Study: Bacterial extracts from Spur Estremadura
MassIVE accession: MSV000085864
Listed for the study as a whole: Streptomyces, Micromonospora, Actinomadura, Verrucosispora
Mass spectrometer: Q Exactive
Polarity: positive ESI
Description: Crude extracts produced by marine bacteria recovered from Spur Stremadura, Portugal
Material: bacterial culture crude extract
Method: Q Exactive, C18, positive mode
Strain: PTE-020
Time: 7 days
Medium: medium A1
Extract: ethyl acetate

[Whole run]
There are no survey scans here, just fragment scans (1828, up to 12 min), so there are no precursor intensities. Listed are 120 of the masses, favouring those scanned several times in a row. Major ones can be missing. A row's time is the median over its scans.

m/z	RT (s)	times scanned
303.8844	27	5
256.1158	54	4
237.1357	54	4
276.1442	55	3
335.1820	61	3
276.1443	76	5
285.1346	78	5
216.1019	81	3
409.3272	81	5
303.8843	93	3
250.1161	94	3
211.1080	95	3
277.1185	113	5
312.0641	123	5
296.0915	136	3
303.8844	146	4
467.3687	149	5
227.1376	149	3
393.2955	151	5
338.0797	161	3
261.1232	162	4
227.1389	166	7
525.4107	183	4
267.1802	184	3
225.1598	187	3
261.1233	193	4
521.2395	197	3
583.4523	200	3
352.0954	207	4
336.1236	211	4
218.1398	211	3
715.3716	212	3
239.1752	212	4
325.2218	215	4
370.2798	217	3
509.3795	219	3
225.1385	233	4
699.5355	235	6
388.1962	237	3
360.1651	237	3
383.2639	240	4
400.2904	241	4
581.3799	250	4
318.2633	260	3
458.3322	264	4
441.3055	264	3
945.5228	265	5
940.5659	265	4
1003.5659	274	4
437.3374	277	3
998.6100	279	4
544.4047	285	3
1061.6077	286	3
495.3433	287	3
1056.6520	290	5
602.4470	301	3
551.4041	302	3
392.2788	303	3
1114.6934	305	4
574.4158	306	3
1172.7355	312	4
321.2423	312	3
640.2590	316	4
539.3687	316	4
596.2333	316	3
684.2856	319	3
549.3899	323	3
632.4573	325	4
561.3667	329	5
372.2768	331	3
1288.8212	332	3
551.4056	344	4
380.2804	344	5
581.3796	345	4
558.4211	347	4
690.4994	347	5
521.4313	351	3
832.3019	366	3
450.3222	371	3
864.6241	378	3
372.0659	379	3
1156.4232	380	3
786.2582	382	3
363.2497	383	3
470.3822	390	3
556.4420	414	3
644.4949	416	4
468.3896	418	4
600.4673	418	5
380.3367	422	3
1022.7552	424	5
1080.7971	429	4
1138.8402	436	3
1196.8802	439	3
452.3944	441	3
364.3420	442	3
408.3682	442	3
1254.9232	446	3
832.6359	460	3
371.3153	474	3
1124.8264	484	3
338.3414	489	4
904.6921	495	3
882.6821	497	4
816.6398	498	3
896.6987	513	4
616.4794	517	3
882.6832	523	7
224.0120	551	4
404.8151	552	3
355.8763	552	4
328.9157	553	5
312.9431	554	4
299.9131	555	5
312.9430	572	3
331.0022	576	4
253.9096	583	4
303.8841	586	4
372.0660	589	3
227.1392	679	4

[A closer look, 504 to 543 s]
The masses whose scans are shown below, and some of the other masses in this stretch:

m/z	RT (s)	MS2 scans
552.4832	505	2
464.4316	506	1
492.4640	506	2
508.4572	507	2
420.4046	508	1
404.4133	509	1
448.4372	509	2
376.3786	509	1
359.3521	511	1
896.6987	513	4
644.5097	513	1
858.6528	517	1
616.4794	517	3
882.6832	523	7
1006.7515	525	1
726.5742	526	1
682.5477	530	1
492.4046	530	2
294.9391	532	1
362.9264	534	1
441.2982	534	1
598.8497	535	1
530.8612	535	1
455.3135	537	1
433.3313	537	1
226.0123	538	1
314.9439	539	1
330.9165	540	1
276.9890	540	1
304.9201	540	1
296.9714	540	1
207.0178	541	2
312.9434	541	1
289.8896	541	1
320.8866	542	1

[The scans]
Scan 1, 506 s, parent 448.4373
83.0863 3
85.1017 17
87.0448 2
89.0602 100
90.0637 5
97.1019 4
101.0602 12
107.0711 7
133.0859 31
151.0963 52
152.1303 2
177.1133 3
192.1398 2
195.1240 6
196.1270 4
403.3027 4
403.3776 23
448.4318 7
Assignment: Ion C26H58NO4+, likely [M+NH4]+ of C26H54O4; structure open. Confidence 0.86. Class: Organooxygen compounds.
Peak formulas, by exact mass:
- 85.1017 = C6H13+
- 97.1019 = C7H13+
- 101.0602 = C5H9O2+
- 107.0711 = C4H11O3+
- 151.0963 = C6H15O4+
- 403.3776 = C24H51O4+
- 448.4318 = precursor

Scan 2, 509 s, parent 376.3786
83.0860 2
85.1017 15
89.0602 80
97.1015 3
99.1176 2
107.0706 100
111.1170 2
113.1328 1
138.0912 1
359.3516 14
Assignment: Ion C22H50NO3+, likely [M+NH4]+ of C22H46O3; structure open. Confidence 0.94.
Peak formulas, by exact mass:
- 85.1017 = C6H13+
- 107.0706 = C4H11O3+
- 359.3516 = C22H47O3+
Ranked candidates for C22H46O3 [M+NH4]+:
- 2-(2-octadecoxyethoxy)ethanol, CCCCCCCCCCCCCCCCCCOCCOCCO, p=42%
- 2-[2-(16-methylheptadecoxy)ethoxy]ethanol, CC(C)CCCCCCCCCCCCCCCOCCOCCO, p=16%
- other, p=42%

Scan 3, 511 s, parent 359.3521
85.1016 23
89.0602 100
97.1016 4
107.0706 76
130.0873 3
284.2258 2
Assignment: Appears at about the same time as scan 2, and the two masses fit one molecule, C22H46O3, as [M+NH4]+ there and [M+H]+ here. So this ion is probably C22H47O3+.
Peak formulas, by exact mass:
- 85.1016 = C6H13+
- 107.0706 = C4H11O3+
Ranked candidates for C22H46O3 [M+H]+:
- 2-(2-octadecoxyethoxy)ethanol, CCCCCCCCCCCCCCCCCCOCCOCCO, p=42%
- 2-[2-(16-methylheptadecoxy)ethoxy]ethanol, CC(C)CCCCCCCCCCCCCCCOCCOCCO, p=6%
- other, p=52%

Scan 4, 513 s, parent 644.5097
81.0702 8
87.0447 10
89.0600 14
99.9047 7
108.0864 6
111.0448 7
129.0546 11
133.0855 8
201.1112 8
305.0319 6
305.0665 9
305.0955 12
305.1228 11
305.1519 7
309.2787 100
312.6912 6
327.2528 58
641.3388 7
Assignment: Ion formula probably C36H70NO8+. Confidence 0.82.
Peak formulas, by exact mass:
- 81.0702 = C6H9+
- 87.0447 = C4H7O2+
- 111.0448 = C6H7O2+
- 129.0546 = C6H9O3+
- 201.1112 = C10H17O4+
- 305.1228 = C13H21O8+
- 309.2787 = C20H37O2+
- 327.2528 = C19H35O4+
Ranked candidates for C36H66O8 [M+NH4]+:
- CCCCCCCCCCCOCC1CC(O)C(O)C(OCCCCCCCCCCCCC(O)CC2=CC(C)OC2=O)O1, p=11%
- CCCCCCCCCCCOCC1OC(OCCCCCCCCCCCCC(O)CC2=CC(C)OC2=O)CC(O)C1O, p=8%
- tributyl 2-hydroxy-4-oxohenicosane-1,2,3-tricarboxylate, CCCCCCCCCCCCCCCCCC(=O)C(C(=O)OCCCC)C(O)(CC(=O)OCCCC)C(=O)OCCCC, p=4%
- other, p=77%

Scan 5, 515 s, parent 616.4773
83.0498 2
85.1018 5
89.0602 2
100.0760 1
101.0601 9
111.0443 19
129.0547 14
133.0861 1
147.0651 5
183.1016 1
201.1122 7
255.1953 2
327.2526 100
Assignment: Ion C34H66NO8+, likely [M+NH4]+ of C34H62O8; structure open. Confidence 0.98.
Peak formulas, by exact mass:
- 85.1018 = C6H13+
- 101.0601 = C5H9O2+
- 111.0443 = C6H7O2+
- 129.0547 = C6H9O3+
- 147.0651 = C6H11O4+
- 201.1122 = C10H17O4+
- 327.2526 = C19H35O4+

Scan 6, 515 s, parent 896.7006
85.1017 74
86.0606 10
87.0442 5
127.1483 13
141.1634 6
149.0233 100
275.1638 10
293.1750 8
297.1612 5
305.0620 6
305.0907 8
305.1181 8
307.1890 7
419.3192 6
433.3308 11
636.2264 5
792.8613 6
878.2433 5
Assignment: By mass alone: 141.1634 C10H21+, 127.1483 C9H19+, 87.0442 C4H7O2+, 86.0606 C4H8NO+, 85.1017 C6H13+. No confident formula. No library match.

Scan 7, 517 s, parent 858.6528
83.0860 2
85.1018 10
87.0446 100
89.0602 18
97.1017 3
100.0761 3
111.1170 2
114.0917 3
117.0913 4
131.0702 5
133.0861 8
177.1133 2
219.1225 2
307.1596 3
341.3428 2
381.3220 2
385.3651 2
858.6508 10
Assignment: [M+NH4]+ of C44H88O14; a weak lead is CCCCCCCCCCCCCCCCCCOCCOCCOCCOCCOCCOCCOCCOCCOCCOCCOCCOCCOC(C)=O or something close to it. Confidence 0.51. Class: Carboxylic acids and derivatives.
Peak formulas, by exact mass:
- 85.1018 = C6H13+
- 87.0446 = C4H7O2+
- 89.0602 = C4H9O2+
- 117.0913 = C6H13O2+
- 131.0702 = C6H11O3+
- 133.0861 = C6H13O3+
- 858.6508 = precursor
Ranked candidates for C44H88O14 [M+NH4]+:
- CCCCCCCCCCCCCCCCCCOCCOCCOCCOCCOCCOCCOCCOCCOCCOCCOCCOCCOC(C)=O, p=32%
- other, p=68%

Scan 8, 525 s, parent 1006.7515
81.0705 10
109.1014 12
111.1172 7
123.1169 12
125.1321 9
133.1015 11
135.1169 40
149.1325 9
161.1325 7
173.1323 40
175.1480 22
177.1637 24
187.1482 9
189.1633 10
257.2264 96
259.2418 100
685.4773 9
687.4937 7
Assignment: By mass alone: 173.1323 C13H17+, 161.1325 C12H17+, 149.1325 C11H17+, 135.1169 C10H15+, 133.1015 C10H13+, 125.1321 C9H17+, 123.1169 C9H15+, 111.1172 C8H15+, 109.1014 C8H13+, 81.0705 C6H9+. No confident formula. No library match.

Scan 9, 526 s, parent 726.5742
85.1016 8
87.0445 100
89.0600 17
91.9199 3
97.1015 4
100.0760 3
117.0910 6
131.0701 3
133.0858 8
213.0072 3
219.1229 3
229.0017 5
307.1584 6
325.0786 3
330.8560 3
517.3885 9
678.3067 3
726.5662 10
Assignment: By mass alone: 117.0910 C6H13O2+, 89.0600 C4H9O2+, 87.0445 C4H7O2+, 85.1016 C6H13+. Commonly read as 89.0600 (polyethylene glycol unit), though other structures fit. No confident formula. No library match.

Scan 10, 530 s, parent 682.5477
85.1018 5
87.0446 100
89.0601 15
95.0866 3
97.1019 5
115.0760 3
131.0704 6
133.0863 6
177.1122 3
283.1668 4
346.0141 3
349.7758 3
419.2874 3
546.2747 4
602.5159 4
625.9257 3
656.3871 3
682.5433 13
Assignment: Ion C36H76NO10+, likely [M+NH4]+ of C36H72O10; structure open. Confidence 0.96. Class: Carboxylic acids and derivatives.
Peak formulas, by exact mass:
- 85.1018 = C6H13+
- 87.0446 = C4H7O2+
- 97.1019 = C7H13+
- 131.0704 = C6H11O3+
- 682.5433 = precursor
Ranked candidates for C36H72O10 [M+NH4]+:
- CCCCCCCCCCCCCCCCCCOCCOCCOCCOCCOCCOCCOCCOCCOC(C)=O, p=43%
- other, p=57%

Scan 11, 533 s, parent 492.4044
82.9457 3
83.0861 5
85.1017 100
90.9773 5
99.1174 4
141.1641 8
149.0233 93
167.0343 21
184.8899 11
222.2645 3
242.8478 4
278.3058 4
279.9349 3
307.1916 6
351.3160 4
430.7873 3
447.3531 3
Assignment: Ion C30H54NO4+, likely [M+NH4]+ of C30H50O4; structure open. Confidence 0.93. Class: Benzene and substituted derivatives.
Peak formulas, by exact mass:
- 83.0861 = C6H11+
- 85.1017 = C6H13+
- 99.1174 = C7H15+
- 141.1641 = C10H21+
- 149.0233 = C8H5O3+
- 167.0343 = C8H7O4+
- 307.1916 = C18H27O4+
Ranked candidates for C30H50O4 [M+NH4]+:
- Diundecyl phthalate, CCCCCCCCCCCOC(=O)c1ccccc1C(=O)OCCCCCCCCCCC, p=4%
- bis(9-methyldecyl) benzene-1,4-dicarboxylate, CC(C)CCCCCCCCOC(=O)c1ccc(C(=O)OCCCCCCCCC(C)C)cc1, p=3%
- CCCCCCCCCCCCOC(=O)c1ccc(C(=O)OCCCCCCCCCC)cc1 (in silico), p=3%
- other, p=90%

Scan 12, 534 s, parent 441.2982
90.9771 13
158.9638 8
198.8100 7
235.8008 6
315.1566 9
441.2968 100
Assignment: The ion is C26H42NaO4+. Another ion of the same compound would help confirm this.

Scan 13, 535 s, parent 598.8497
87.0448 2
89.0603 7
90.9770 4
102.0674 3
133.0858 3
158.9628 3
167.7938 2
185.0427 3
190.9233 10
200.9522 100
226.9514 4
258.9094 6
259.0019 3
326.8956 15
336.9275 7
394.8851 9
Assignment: Reads as inorganic or metal-containing ion. Confidence 0.80.

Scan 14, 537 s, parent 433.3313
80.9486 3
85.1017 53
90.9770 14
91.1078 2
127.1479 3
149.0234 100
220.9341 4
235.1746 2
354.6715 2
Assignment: Ion C27H45O4+, likely [M+H]+ of C27H44O4; structure open. Confidence 0.97.
Peak formulas, by exact mass:
- 85.1017 = C6H13+
- 149.0234 = C8H5O3+

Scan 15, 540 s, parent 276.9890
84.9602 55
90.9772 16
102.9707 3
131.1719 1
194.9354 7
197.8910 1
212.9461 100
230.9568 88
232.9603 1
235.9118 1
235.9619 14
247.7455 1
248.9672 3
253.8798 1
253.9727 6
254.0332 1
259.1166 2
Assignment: Reads as inorganic or metal-containing ion. Confidence 0.80.

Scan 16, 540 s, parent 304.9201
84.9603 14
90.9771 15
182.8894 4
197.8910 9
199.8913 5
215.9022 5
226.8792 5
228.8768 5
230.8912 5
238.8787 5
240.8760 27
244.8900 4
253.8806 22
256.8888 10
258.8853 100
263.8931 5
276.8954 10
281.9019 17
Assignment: Reads as inorganic or metal-containing ion. Confidence 0.80.

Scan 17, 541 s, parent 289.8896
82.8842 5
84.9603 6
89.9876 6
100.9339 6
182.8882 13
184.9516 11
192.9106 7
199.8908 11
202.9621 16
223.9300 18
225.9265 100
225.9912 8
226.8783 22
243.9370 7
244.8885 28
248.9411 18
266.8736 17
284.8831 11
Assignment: Reads as inorganic or metal-containing ion. Confidence 0.80.

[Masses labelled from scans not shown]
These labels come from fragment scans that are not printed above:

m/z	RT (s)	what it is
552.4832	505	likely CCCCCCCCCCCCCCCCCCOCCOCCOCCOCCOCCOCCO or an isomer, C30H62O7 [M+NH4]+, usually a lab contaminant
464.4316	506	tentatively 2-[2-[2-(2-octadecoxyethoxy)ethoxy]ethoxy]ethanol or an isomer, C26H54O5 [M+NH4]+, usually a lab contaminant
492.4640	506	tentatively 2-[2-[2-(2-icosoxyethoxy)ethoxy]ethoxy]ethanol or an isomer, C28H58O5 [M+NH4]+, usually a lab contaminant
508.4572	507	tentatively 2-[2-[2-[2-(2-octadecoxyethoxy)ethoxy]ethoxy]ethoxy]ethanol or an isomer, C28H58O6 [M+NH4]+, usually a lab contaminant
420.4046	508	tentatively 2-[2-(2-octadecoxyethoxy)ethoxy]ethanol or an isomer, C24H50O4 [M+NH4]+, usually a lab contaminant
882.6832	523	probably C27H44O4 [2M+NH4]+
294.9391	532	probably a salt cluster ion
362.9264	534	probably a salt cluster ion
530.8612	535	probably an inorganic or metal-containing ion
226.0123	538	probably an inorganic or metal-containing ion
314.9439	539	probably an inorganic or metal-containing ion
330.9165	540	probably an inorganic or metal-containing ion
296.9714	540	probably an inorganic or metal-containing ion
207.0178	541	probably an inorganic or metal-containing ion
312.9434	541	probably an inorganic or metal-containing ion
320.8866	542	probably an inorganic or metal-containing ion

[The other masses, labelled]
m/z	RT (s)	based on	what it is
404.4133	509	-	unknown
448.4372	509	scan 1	probably C26H54O4 [M+NH4]+, in a PEG-type series, so probably a contaminant
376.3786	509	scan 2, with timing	probably [M+NH4]+ of the molecule that gives 359.3521 (C22H46O3)
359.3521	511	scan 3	probably C22H46O3 [M+H]+
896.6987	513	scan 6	unknown
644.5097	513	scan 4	tentatively C36H70NO8+
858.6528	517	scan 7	tentatively CCCCCCCCCCCCCCCCCCOCCOCCOCCOCCOCCOCCOCCOCCOCCOCCOCCOCCOC(C)=O or an isomer, C44H88O14 [M+NH4]+, usually a lab contaminant
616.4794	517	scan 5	probably C34H62O8 [M+NH4]+
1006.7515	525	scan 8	unknown
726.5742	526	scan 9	unknown
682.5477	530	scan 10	probably C36H72O10 [M+NH4]+
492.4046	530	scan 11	probably C30H50O4 [M+NH4]+
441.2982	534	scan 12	probably C26H42NaO4+
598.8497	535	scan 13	probably an inorganic or metal-containing ion
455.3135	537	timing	probably [M+Na]+ of the molecule that gives 433.3313 (C27H44O4)
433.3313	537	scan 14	probably C27H44O4 [M+H]+
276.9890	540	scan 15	probably an inorganic or metal-containing ion
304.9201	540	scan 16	probably an inorganic or metal-containing ion
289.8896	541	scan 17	probably an inorganic or metal-containing ion

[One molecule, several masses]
- At 511 s, 2 masses probably come from one molecule, C22H46O3: 359.3521 [M+H]+ and 376.3786 [M+NH4]+.
- At 537 s, 2 masses probably come from one molecule, C27H44O4: 433.3313 [M+H]+ and 455.3135 [M+Na]+.